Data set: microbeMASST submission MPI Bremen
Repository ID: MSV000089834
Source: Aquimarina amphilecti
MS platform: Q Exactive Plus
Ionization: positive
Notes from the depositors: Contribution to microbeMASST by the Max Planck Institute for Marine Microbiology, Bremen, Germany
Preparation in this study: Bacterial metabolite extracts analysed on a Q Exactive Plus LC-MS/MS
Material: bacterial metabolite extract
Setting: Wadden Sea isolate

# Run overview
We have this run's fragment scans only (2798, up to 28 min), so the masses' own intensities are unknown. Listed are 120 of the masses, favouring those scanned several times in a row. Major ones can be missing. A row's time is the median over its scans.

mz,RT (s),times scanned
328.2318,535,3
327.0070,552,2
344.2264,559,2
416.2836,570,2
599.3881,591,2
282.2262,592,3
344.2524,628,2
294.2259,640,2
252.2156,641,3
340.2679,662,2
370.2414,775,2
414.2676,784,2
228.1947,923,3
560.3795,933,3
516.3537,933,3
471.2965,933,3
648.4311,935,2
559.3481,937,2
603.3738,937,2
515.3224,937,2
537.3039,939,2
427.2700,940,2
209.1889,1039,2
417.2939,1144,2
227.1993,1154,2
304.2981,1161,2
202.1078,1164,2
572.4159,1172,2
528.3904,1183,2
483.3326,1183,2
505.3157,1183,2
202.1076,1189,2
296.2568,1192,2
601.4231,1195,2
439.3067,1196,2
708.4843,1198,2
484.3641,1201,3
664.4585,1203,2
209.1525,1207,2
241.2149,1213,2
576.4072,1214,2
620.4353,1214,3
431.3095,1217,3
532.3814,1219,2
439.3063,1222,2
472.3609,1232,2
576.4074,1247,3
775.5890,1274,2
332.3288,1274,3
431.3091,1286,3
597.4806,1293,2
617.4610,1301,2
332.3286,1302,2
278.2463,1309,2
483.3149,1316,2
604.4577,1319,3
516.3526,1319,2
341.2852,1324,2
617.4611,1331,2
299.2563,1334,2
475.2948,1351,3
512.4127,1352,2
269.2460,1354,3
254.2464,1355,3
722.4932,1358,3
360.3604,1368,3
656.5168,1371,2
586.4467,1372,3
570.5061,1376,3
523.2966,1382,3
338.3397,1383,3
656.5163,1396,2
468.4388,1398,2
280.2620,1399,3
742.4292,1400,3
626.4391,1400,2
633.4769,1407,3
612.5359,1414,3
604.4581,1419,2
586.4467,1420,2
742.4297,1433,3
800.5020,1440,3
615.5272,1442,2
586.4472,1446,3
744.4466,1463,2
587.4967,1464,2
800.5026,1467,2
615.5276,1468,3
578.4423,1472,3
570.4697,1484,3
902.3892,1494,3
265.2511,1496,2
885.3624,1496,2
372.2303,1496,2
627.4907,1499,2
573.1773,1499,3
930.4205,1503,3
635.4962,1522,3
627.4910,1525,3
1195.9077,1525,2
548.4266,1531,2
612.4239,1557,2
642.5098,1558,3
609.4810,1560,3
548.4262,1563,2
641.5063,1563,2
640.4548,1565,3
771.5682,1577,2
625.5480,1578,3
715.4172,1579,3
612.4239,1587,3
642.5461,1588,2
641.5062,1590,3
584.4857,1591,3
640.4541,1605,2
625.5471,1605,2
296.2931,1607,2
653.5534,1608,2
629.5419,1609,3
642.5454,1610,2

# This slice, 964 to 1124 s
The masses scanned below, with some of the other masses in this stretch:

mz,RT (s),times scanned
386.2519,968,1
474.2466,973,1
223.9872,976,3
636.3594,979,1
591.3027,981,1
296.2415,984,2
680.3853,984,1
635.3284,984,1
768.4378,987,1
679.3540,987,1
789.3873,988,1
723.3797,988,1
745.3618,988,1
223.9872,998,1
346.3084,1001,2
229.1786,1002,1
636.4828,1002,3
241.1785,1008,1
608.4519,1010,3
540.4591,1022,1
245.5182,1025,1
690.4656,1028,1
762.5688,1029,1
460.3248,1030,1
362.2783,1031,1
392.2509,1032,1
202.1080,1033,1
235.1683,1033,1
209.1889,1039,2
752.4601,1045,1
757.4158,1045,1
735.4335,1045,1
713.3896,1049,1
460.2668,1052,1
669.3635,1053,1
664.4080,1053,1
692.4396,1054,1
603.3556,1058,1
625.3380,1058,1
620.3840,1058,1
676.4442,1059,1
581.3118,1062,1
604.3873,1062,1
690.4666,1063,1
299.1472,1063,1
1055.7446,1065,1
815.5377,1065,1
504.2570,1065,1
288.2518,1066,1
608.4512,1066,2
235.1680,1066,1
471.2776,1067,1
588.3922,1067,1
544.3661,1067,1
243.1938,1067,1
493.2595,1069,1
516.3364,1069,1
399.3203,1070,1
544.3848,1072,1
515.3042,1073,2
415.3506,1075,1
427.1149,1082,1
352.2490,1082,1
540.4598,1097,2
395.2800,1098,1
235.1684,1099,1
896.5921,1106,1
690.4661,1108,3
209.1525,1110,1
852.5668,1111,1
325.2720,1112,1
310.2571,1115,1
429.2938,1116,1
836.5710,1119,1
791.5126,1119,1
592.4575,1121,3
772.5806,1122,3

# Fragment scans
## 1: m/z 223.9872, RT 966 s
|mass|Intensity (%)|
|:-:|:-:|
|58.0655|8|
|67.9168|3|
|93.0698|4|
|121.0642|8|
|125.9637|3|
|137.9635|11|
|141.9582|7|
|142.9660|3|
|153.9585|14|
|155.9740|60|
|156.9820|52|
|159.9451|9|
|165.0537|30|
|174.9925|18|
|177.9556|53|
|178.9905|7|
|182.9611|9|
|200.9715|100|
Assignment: Likely inorganic or metal-containing ion. Confidence 0.80.

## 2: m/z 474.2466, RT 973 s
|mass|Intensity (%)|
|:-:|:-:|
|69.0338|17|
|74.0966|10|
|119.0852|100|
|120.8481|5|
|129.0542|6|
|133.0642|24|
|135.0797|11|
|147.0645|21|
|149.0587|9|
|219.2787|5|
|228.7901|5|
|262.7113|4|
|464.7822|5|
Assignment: Tentative formulas, best first: C26H36NO7+, score 0.80. Under C26H36NO7+: peaks explained: 149.0587 C9H9O2+, 147.0645 C6H11O4+, 135.0797 C9H11O+, 133.0642 C9H9O+, 129.0542 C6H9O3+, 119.0852 C9H11+, 74.0966 C4H12N+, 69.0338 C4H5O+. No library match.

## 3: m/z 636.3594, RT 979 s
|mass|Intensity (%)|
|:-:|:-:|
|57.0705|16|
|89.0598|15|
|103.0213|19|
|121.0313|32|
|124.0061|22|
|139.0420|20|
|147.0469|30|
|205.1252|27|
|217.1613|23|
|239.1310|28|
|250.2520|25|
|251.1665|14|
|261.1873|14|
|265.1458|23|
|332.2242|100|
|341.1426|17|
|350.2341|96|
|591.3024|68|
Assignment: Mass differences fit C2H7N to 591.3024. Low-mass fragments fit 89.0598 C4H9O2+. Possible markers: 89.0598 (polyethylene glycol unit). No confident formula. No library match.

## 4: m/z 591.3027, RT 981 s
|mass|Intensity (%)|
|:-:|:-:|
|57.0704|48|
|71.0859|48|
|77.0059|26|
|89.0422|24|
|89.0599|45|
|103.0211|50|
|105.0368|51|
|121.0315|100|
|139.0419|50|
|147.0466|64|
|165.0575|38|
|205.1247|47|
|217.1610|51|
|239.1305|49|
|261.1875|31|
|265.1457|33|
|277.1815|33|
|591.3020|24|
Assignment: Low-mass fragments fit 89.0599 C4H9O2+, 71.0859 C5H11+, 57.0704 C4H9+. Possible markers: 89.0599 (polyethylene glycol unit). No confident formula. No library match.

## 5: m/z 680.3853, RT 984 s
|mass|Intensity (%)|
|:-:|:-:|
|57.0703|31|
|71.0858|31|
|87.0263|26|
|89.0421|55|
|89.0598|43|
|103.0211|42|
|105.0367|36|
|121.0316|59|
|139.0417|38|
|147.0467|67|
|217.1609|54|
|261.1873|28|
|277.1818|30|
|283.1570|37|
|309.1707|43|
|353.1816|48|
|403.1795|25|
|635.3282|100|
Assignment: Mass differences fit C2H7N to 635.3282. Low-mass fragments fit 89.0598 C4H9O2+, 71.0858 C5H11+, 57.0703 C4H9+. Possible markers: 89.0598 (polyethylene glycol unit). No confident formula. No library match.

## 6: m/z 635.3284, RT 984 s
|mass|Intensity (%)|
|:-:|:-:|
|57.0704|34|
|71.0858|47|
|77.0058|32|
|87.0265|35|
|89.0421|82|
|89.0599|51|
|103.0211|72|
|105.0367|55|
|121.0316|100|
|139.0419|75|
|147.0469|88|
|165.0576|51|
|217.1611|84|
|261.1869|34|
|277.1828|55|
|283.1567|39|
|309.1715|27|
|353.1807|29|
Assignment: Low-mass fragments fit 89.0599 C4H9O2+, 71.0858 C5H11+, 57.0704 C4H9+. Possible markers: 89.0599 (polyethylene glycol unit). No confident formula. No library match.

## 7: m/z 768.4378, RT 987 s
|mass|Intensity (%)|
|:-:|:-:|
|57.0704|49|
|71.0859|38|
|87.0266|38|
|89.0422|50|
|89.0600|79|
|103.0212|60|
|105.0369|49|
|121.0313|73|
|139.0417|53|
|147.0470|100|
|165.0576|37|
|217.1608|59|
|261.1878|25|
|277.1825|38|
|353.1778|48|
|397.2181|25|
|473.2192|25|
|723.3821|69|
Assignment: Mass differences fit C2H7N to 723.3821. Low-mass fragments fit 89.0600 C4H9O2+, 71.0859 C5H11+. Possible markers: 89.0600 (polyethylene glycol unit). No confident formula. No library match.

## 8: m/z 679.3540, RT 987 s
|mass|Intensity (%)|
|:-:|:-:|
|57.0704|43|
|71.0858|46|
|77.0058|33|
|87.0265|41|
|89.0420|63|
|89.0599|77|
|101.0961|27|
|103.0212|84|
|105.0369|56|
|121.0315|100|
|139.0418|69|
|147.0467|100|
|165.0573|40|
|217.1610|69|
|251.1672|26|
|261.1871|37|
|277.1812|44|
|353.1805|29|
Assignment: Low-mass fragments fit 101.0961 C6H13O+, 89.0599 C4H9O2+, 71.0858 C5H11+, 57.0704 C4H9+. Possible markers: 89.0599 (polyethylene glycol unit). No confident formula. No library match.

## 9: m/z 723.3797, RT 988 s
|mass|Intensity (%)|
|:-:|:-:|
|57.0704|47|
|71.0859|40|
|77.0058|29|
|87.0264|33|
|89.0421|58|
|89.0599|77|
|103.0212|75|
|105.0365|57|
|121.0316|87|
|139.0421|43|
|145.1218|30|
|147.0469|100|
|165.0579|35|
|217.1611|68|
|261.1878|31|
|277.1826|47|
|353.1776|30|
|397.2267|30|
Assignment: Low-mass fragments fit 145.1218 C8H17O2+, 89.0599 C4H9O2+, 71.0859 C5H11+, 57.0704 C4H9+. Possible markers: 89.0599 (polyethylene glycol unit). No confident formula. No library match.

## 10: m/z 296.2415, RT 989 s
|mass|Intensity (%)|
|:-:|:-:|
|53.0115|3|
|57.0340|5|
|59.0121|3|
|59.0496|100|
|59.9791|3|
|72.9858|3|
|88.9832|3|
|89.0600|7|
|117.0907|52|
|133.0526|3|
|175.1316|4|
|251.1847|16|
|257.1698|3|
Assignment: Ion C14H34NO5+, likely [M+NH4]+ of C14H30O5; structure open. Confidence 0.71.
Peak assignments:
  m/z 57.0340 C3H5O+
  m/z 59.0496 C3H7O+
  m/z 89.0600 C4H9O2+
  m/z 117.0907 C6H13O2+
  m/z 251.1847 C12H27O5+ (C2H7N lost)
Chance of each structure for C14H30O5 [M+NH4]+:
  CCOCC(C)OCC(C)OCC(C)OCC(C)O 0.27
  2-[2-[2-(2-ethoxypropoxy)propoxy]propoxy]propan-1-ol, CCOC(C)COC(C)COC(C)COC(C)CO 0.08
  CCOCCCOCCCOCCCOCCCO (in silico) 0.03
  none of these 0.62

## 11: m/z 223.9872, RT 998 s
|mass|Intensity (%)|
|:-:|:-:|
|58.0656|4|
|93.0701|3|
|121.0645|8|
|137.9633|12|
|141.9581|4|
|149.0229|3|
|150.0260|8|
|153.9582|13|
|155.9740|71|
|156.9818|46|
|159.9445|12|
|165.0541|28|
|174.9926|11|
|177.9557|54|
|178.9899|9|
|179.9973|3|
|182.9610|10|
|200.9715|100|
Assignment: Likely inorganic or metal-containing ion. Confidence 0.80.

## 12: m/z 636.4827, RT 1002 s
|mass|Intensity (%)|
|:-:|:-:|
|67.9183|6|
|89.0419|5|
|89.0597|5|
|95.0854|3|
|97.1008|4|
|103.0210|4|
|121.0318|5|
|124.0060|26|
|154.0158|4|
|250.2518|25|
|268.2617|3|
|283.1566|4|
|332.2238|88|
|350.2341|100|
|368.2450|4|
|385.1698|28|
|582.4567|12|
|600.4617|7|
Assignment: Tentative composition C34H70NO7S+. Confidence 0.55.
Peak assignments:
  m/z 89.0419 C4H9S+
  m/z 103.0210 C4H7OS+
  m/z 121.0318 C4H9O2S+
  m/z 124.0060 C2H6NO3S+
  m/z 250.2518 C17H32N+
  m/z 332.2238 C17H34NO3S+
  m/z 350.2341 C17H36NO4S+

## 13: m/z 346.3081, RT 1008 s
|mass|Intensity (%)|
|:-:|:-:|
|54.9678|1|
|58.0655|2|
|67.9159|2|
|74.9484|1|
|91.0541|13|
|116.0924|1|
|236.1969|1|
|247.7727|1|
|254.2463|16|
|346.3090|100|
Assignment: The ion is C23H40NO+.

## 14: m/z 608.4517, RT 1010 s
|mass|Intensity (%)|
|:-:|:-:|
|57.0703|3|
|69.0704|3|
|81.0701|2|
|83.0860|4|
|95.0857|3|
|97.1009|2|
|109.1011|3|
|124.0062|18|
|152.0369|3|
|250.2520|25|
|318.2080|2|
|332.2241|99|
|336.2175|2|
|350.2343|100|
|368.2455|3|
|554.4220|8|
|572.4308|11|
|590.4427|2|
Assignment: [M+H]+ of C32H65NO7S; a weak lead is RIF-1, CC(C)CCCCCCCCCCC(O)C(=O)NC(CS(=O)(=O)O)C(O)CC(O)CCCCCCCCCC(C)C or something close to it. Confidence 0.51.
Peak assignments:
  m/z 124.0062 C2H6NO3S+
  m/z 250.2520 C17H32N+
  m/z 332.2241 C17H34NO3S+
  m/z 350.2343 C17H36NO4S+
  m/z 554.4220 C32H60NO4S+ (3 H2O lost)
Chance of each structure for C32H65NO7S [M+H]+:
  RIF-1, CC(C)CCCCCCCCCCC(O)C(=O)NC(CS(=O)(=O)O)C(O)CC(O)CCCCCCCCCC(C)C 0.21
  none of these 0.79

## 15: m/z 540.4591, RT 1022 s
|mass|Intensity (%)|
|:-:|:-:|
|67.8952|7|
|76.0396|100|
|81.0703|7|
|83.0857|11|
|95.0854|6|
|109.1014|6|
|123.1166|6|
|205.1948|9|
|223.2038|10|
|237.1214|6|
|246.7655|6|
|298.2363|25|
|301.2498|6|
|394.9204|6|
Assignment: [M+H]+ of C32H61NO5; a weak lead is CC(C)CCCCCCCCCCCC(=O)OC(CCCCCCCCCC(C)C)CC(=O)NCC(=O)O or something close to it. Confidence 0.52.
Peak assignments:
  m/z 76.0396 C2H6NO2+
  m/z 81.0703 C6H9+
  m/z 83.0857 C6H11+
  m/z 95.0854 C7H11+
  m/z 109.1014 C8H13+
  m/z 123.1166 C9H15+
  m/z 205.1948 C15H25+
  m/z 298.2363 C17H32NO3+
Chance of each structure for C32H61NO5 [M+H]+:
  CC(C)CCCCCCCCCCCC(=O)OC(CCCCCCCCCC(C)C)CC(=O)NCC(=O)O 0.13
  2-(8-pentadecanoyloxypentadecanoylamino)acetic acid, CCCCCCCCCCCCCCC(=O)OC(CCCCCCC)CCCCCCC(=O)NCC(=O)O 0.08
  2-(8-tetradecanoyloxyhexadecanoylamino)acetic acid, CCCCCCCCCCCCCC(=O)OC(CCCCCCCC)CCCCCCC(=O)NCC(=O)O 0.05
  CC(C)CCCCCCCCCCC(=O)OC(CCCCCCCCCCC(C)C)CC(=O)NCC(=O)O 0.04
  none of these 0.70

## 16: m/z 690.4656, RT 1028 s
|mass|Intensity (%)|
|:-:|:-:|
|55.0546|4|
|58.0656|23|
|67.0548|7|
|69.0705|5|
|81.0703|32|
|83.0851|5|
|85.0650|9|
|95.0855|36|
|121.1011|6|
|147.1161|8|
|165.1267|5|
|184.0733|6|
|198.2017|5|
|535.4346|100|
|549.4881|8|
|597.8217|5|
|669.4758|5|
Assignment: Ion C36H69NO9P+, likely [M+H]+ of C36H68NO9P; structure open. Confidence 0.73.
Peak assignments:
  m/z 55.0546 C4H7+
  m/z 58.0656 C3H8N+
  m/z 67.0548 C5H7+
  m/z 69.0705 C5H9+
  m/z 81.0703 C6H9+
  m/z 83.0851 C6H11+
  m/z 85.0650 C5H9O+
  m/z 95.0855 C7H11+
  m/z 121.1011 C9H13+
  m/z 147.1161 C11H15+
  m/z 165.1267 C11H17O+
  m/z 184.0733 C5H15NO4P+
  m/z 535.4346 C33H59O5+
  m/z 549.4881 C35H65O4+

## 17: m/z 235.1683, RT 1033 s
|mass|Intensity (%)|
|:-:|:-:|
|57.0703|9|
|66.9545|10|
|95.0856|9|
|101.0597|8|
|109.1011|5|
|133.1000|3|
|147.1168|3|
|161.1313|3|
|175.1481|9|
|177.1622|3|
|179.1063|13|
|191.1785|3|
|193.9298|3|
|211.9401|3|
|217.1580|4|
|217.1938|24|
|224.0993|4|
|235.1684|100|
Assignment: The ion is C15H23O2+. Confidence 0.92.
Peak assignments:
  m/z 57.0703 C4H9+
  m/z 95.0856 C7H11+
  m/z 101.0597 C5H9O2+
  m/z 109.1011 C8H13+
  m/z 133.1000 C10H13+
  m/z 147.1168 C11H15+ (C4H8O2 lost)
  m/z 161.1313 C12H17+ (C3H6O2 lost)
  m/z 175.1481 C13H19+ (C2H4O2 lost)
  m/z 179.1063 C11H15O2+ (C4H8 lost)
  m/z 191.1785 C14H23+ (CO2 lost)
  m/z 217.1580 C15H21O+ (H2O lost)
  m/z 235.1684 precursor

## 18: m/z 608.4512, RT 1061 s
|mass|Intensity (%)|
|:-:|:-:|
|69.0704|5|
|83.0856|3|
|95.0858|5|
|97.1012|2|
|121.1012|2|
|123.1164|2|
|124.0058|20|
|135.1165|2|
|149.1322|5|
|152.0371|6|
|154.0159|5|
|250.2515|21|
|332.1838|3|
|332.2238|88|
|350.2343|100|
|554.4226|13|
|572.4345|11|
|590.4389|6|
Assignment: [M+H]+ of C32H65NO7S; a weak lead is RIF-1, CC(C)CCCCCCCCCCC(O)C(=O)NC(CS(=O)(=O)O)C(O)CC(O)CCCCCCCCCC(C)C or something close to it. Confidence 0.51.
Peak assignments:
  m/z 69.0704 C5H9+
  m/z 95.0858 C7H11+
  m/z 124.0058 C2H6NO3S+
  m/z 149.1322 C11H17+
  m/z 152.0371 C4H10NO3S+
  m/z 154.0159 C3H8NO4S+
  m/z 332.2238 C17H34NO3S+
  m/z 350.2343 C17H36NO4S+
  m/z 554.4226 C32H60NO4S+ (3 H2O lost)
  m/z 572.4345 C32H62NO5S+ (2 H2O lost)
Chance of each structure for C32H65NO7S [M+H]+:
  RIF-1, CC(C)CCCCCCCCCCC(O)C(=O)NC(CS(=O)(=O)O)C(O)CC(O)CCCCCCCCCC(C)C 0.21
  none of these 0.79

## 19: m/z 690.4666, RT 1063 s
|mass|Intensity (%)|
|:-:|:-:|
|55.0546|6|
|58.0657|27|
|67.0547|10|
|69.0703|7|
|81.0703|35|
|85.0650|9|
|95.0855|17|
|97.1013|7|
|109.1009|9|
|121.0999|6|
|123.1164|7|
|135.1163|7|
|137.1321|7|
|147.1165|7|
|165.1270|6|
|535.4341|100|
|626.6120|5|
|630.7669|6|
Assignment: Ion C36H69NO9P+, likely [M+H]+ of C36H68NO9P; structure open. Confidence 0.73.
Peak assignments:
  m/z 55.0546 C4H7+
  m/z 58.0657 C3H8N+
  m/z 67.0547 C5H7+
  m/z 69.0703 C5H9+
  m/z 81.0703 C6H9+
  m/z 85.0650 C5H9O+
  m/z 95.0855 C7H11+
  m/z 97.1013 C7H13+
  m/z 109.1009 C8H13+
  m/z 123.1164 C9H15+
  m/z 135.1163 C10H15+
  m/z 137.1321 C10H17+
  m/z 147.1165 C11H15+
  m/z 165.1270 C11H17O+
  m/z 535.4341 C33H59O5+

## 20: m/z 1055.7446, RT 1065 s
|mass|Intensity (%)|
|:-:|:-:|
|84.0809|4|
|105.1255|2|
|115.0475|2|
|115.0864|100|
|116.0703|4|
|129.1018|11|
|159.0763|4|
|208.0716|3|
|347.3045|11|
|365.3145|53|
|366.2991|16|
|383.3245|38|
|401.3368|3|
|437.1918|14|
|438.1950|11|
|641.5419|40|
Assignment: Low-mass fragments fit 129.1018 C6H13N2O+, 115.0864 C5H11N2O+. No confident formula. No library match.

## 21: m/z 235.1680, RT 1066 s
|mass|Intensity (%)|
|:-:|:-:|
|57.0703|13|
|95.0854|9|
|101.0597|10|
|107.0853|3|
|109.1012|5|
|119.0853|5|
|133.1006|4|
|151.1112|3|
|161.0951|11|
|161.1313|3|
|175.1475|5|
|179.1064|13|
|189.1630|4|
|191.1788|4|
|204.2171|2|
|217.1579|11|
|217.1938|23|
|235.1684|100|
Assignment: Ion C15H23O2+, likely [M+H]+ of C15H22O2; structure open. Confidence 0.70.
Peak assignments:
  m/z 57.0703 C4H9+
  m/z 95.0854 C7H11+
  m/z 101.0597 C5H9O2+
  m/z 107.0853 C8H11+
  m/z 109.1012 C8H13+
  m/z 119.0853 C9H11+
  m/z 133.1006 C10H13+
  m/z 151.1112 C10H15O+ (C5H8O lost)
  m/z 161.0951 C11H13O+ (C4H10O lost)
  m/z 161.1313 C12H17+ (C3H6O2 lost)
  m/z 175.1475 C13H19+ (C2H4O2 lost)
  m/z 179.1064 C11H15O2+ (C4H8 lost)
  m/z 189.1630 C14H21+ (CH2O2 lost)
  m/z 191.1788 C14H23+ (CO2 lost)
  m/z 217.1579 C15H21O+ (H2O lost)
  m/z 235.1684 precursor

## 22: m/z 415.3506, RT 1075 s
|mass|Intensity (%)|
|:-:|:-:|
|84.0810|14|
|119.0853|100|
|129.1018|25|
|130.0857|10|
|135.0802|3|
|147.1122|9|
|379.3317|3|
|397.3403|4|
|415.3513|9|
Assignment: Ion C23H47N2O4+, likely [M+H]+ of C23H46N2O4; structure open. Confidence 0.99.
Peak assignments:
  m/z 84.0810 C5H10N+
  m/z 119.0853 C9H11+
  m/z 129.1018 C6H13N2O+
  m/z 130.0857 C6H12NO2+
  m/z 147.1122 C6H15N2O2+
  m/z 415.3513 precursor

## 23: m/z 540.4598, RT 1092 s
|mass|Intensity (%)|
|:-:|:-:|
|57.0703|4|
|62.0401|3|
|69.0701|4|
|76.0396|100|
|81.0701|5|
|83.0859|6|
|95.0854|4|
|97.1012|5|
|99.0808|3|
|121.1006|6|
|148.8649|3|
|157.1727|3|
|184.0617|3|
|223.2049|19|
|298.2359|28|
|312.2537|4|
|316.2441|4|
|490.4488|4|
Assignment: [M+H]+ of C32H61NO5; a weak lead is CC(C)CCCCCCCCCCCC(=O)OC(CCCCCCCCCC(C)C)CC(=O)NCC(=O)O or something close to it. Confidence 0.52. Likely class: Carboxylic acids and derivatives.
Peak assignments:
  m/z 57.0703 C4H9+
  m/z 69.0701 C5H9+
  m/z 76.0396 C2H6NO2+
  m/z 81.0701 C6H9+
  m/z 83.0859 C6H11+
  m/z 97.1012 C7H13+
  m/z 121.1006 C9H13+
  m/z 223.2049 C15H27O+
  m/z 312.2537 C18H34NO3+
Chance of each structure for C32H61NO5 [M+H]+:
  CC(C)CCCCCCCCCCCC(=O)OC(CCCCCCCCCC(C)C)CC(=O)NCC(=O)O 0.14
  2-(8-pentadecanoyloxypentadecanoylamino)acetic acid, CCCCCCCCCCCCCCC(=O)OC(CCCCCCC)CCCCCCC(=O)NCC(=O)O 0.08
  2-(8-tetradecanoyloxyhexadecanoylamino)acetic acid, CCCCCCCCCCCCCC(=O)OC(CCCCCCCC)CCCCCCC(=O)NCC(=O)O 0.05
  CC(C)CCCCCCCCCCC(=O)OC(CCCCCCCCCCC(C)C)CC(=O)NCC(=O)O 0.04
  none of these 0.69

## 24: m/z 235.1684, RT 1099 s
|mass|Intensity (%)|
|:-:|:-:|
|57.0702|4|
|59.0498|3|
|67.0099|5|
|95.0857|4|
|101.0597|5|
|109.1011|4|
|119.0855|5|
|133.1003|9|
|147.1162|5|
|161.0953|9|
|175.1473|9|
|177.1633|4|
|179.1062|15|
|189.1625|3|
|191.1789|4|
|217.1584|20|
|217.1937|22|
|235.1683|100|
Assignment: Ion C15H23O2+, likely [M+H]+ of C15H22O2; structure open. Confidence 0.87.
Peak assignments:
  m/z 57.0702 C4H9+
  m/z 59.0498 C3H7O+
  m/z 95.0857 C7H11+
  m/z 101.0597 C5H9O2+
  m/z 109.1011 C8H13+
  m/z 119.0855 C9H11+
  m/z 133.1003 C10H13+
  m/z 147.1162 C11H15+ (C4H8O2 lost)
  m/z 161.0953 C11H13O+ (C4H10O lost)
  m/z 175.1473 C13H19+ (C2H4O2 lost)
  m/z 177.1633 C13H21+ (C2H2O2 lost)
  m/z 179.1062 C11H15O2+ (C4H8 lost)
  m/z 189.1625 C14H21+ (CH2O2 lost)
  m/z 191.1789 C14H23+ (CO2 lost)
  m/z 217.1584 C15H21O+ (H2O lost)
  m/z 235.1683 precursor

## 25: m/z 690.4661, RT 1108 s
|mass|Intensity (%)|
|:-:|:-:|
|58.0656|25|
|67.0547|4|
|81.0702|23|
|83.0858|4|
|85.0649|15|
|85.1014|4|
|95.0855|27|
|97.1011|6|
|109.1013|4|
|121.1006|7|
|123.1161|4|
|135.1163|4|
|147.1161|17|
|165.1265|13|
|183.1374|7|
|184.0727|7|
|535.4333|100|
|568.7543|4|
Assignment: Ion C36H69NO9P+, likely [M+H]+ of C36H68NO9P; structure open. Confidence 0.74.
Peak assignments:
  m/z 58.0656 C3H8N+
  m/z 67.0547 C5H7+
  m/z 81.0702 C6H9+
  m/z 83.0858 C6H11+
  m/z 85.0649 C5H9O+
  m/z 85.1014 C6H13+
  m/z 95.0855 C7H11+
  m/z 97.1011 C7H13+
  m/z 121.1006 C9H13+
  m/z 123.1161 C9H15+
  m/z 147.1161 C11H15+
  m/z 165.1265 C11H17O+
  m/z 183.1374 C11H19O2+
  m/z 184.0727 C5H15NO4P+
  m/z 535.4333 C33H59O5+

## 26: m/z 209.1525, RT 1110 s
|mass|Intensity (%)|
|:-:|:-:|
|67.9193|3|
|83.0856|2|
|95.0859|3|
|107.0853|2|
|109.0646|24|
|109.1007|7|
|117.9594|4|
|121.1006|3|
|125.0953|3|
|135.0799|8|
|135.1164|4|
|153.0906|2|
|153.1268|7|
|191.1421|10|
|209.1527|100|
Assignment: The ion is C13H21O2+. Confidence 0.99.
Peak assignments:
  m/z 83.0856 C6H11+
  m/z 95.0859 C7H11+
  m/z 107.0853 C8H11+
  m/z 109.0646 C7H9O+
  m/z 109.1007 C8H13+
  m/z 121.1006 C9H13+ (C4H8O2 lost)
  m/z 125.0953 C8H13O+ (C5H8O lost)
  m/z 135.0799 C9H11O+ (C4H10O lost)
  m/z 135.1164 C10H15+ (C3H6O2 lost)
  m/z 153.0906 C9H13O2+ (C4H8 lost)
  m/z 153.1268 C10H17O+ (C3H4O lost)
  m/z 191.1421 C13H19O+ (H2O lost)
  m/z 209.1527 precursor

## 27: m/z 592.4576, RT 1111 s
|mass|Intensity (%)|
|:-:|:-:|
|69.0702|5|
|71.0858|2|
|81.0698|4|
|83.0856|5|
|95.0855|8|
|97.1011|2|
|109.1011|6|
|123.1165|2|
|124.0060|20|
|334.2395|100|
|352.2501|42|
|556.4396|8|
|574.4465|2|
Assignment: Ion C32H66NO6S+, likely [M+H]+ of C32H65NO6S; structure open. Confidence 0.96. Likely class: Fatty Acyls.
Peak assignments:
  m/z 69.0702 C5H9+
  m/z 81.0698 C6H9+
  m/z 83.0856 C6H11+
  m/z 95.0855 C7H11+
  m/z 109.1011 C8H13+
  m/z 124.0060 C2H6NO3S+
  m/z 334.2395 C17H36NO3S+
  m/z 352.2501 C17H38NO4S+
  m/z 556.4396 C32H62NO4S+ (2 H2O lost)
Chance of each structure for C32H65NO6S [M+H]+:
  CC(C)CCCCCCCCCCCC(O)C(CS(=O)(=O)O)NC(=O)C(O)CCCCCCCCCCC(C)C 0.23
  CCCCCCCCCCCCCCC(O)C(CS(=O)(=O)O)NC(=O)C(O)CCCCCCCCCCCCC 0.03
  none of these 0.74

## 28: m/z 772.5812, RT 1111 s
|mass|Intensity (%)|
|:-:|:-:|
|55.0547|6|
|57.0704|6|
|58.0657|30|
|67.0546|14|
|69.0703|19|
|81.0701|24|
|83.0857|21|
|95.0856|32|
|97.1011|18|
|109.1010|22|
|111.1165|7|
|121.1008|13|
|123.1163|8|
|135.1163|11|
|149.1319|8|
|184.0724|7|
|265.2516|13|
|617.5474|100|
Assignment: [M+H]+ of PE 38:2, C43H82NO8P. Confidence 0.97.
Peak assignments:
  m/z 55.0547 C4H7+
  m/z 57.0704 C4H9+
  m/z 58.0657 C3H8N+
  m/z 67.0546 C5H7+
  m/z 69.0703 C5H9+
  m/z 81.0701 C6H9+
  m/z 83.0857 C6H11+
  m/z 95.0856 C7H11+
  m/z 97.1011 C7H13+
  m/z 109.1010 C8H13+
  m/z 111.1165 C8H15+
  m/z 121.1008 C9H13+
  m/z 123.1163 C9H15+
  m/z 135.1163 C10H15+
  m/z 149.1319 C11H17+
  m/z 184.0724 C5H15NO4P+
  m/z 265.2516 C18H33O+
  m/z 617.5474 C40H73O4+

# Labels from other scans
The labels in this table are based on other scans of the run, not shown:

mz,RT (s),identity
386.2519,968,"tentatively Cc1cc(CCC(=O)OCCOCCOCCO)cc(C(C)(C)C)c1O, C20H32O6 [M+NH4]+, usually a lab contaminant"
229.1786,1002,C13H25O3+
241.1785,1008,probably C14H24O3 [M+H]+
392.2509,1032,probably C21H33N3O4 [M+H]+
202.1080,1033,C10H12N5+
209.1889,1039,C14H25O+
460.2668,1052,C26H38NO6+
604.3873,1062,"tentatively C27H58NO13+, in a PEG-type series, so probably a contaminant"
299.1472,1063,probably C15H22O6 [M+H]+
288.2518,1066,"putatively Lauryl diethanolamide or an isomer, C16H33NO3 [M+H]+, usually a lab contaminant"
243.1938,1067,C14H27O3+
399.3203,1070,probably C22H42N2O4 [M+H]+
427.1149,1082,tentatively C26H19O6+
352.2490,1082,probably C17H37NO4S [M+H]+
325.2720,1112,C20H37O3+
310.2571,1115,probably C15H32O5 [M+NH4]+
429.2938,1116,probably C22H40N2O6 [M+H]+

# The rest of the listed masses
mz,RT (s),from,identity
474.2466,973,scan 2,unlabelled
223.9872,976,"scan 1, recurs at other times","probably an inorganic or metal-containing ion (perhaps background, or a peak's tail)"
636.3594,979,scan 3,unlabelled
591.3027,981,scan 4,unlabelled
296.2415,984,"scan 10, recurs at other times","probably C14H30O5 [M+NH4]+ (perhaps background, or a peak's tail)"
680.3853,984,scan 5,unlabelled
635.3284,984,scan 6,unlabelled
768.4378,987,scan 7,unlabelled
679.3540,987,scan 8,unlabelled
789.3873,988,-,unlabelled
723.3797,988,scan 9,unlabelled
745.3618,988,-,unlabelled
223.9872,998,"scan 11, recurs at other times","probably an inorganic or metal-containing ion (perhaps background, or a peak's tail)"
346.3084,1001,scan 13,probably C23H40NO+
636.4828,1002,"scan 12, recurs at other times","tentatively C34H70NO7S+ (perhaps background, or a peak's tail)"
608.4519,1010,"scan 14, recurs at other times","tentatively RIF-1 or an isomer, C32H65NO7S [M+H]+ (perhaps background, or a peak's tail)"
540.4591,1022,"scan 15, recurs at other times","tentatively CC(C)CCCCCCCCCCCC(=O)OC(CCCCCCCCCC(C)C)CC(=O)NCC(=O)O or an isomer, C32H61NO5 [M+H]+ (perhaps background, or a peak's tail)"
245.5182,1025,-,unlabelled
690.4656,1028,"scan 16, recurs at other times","probably C36H68NO9P [M+H]+ (perhaps background, or a peak's tail)"
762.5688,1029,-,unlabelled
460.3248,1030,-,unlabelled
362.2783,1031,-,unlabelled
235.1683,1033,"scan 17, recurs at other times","C15H23O2+ (perhaps background, or a peak's tail)"
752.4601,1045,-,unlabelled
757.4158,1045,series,"likely an ethoxylated polymer, one of a series 44.026 Da apart in neutral mass"
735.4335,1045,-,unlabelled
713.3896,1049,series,"likely an ethoxylated polymer, one of a series 44.026 Da apart in neutral mass"
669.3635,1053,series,"likely an ethoxylated polymer, one of a series 44.026 Da apart in neutral mass"
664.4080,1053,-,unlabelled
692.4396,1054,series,"likely an ethoxylated polymer, one of a series 44.026 Da apart in neutral mass"
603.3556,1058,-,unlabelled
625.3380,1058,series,"likely an ethoxylated polymer, one of a series 44.026 Da apart in neutral mass"
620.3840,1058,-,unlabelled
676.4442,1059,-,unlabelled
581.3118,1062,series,"likely an ethoxylated polymer, one of a series 44.026 Da apart in neutral mass"
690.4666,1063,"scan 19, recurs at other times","probably C36H68NO9P [M+H]+ (perhaps background, or a peak's tail)"
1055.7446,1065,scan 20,unlabelled
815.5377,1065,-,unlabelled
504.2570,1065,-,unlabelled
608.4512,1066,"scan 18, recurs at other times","tentatively RIF-1 or an isomer, C32H65NO7S [M+H]+ (perhaps background, or a peak's tail)"
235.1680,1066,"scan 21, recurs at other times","probably C15H22O2 [M+H]+ (perhaps background, or a peak's tail)"
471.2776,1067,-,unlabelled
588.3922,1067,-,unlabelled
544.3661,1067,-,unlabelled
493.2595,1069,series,"likely an ethoxylated polymer, one of a series 44.026 Da apart in neutral mass"
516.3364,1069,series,"likely an ethoxylated polymer, one of a series 44.026 Da apart in neutral mass"
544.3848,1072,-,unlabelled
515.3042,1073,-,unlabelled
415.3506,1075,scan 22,probably C23H46N2O4 [M+H]+
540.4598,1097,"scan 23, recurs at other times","tentatively CC(C)CCCCCCCCCCCC(=O)OC(CCCCCCCCCC(C)C)CC(=O)NCC(=O)O or an isomer, C32H61NO5 [M+H]+ (perhaps background, or a peak's tail)"
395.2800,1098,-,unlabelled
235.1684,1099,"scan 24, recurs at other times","probably C15H22O2 [M+H]+ (perhaps background, or a peak's tail)"
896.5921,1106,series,"likely an ethoxylated polymer, one of a series 44.026 Da apart in neutral mass"
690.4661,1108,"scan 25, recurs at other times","probably C36H68NO9P [M+H]+ (perhaps background, or a peak's tail)"
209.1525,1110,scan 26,C13H21O2+
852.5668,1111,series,"likely an ethoxylated polymer, one of a series 44.026 Da apart in neutral mass"
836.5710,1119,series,"likely an ethoxylated polymer, one of a series 44.026 Da apart in neutral mass"
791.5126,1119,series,"likely an ethoxylated polymer, one of a series 44.026 Da apart in neutral mass"
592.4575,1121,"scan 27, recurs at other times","probably C32H65NO6S [M+H]+ (perhaps background, or a peak's tail)"
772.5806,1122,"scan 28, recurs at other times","PE 38:2, C43H82NO8P [M+H]+ (perhaps background, or a peak's tail)"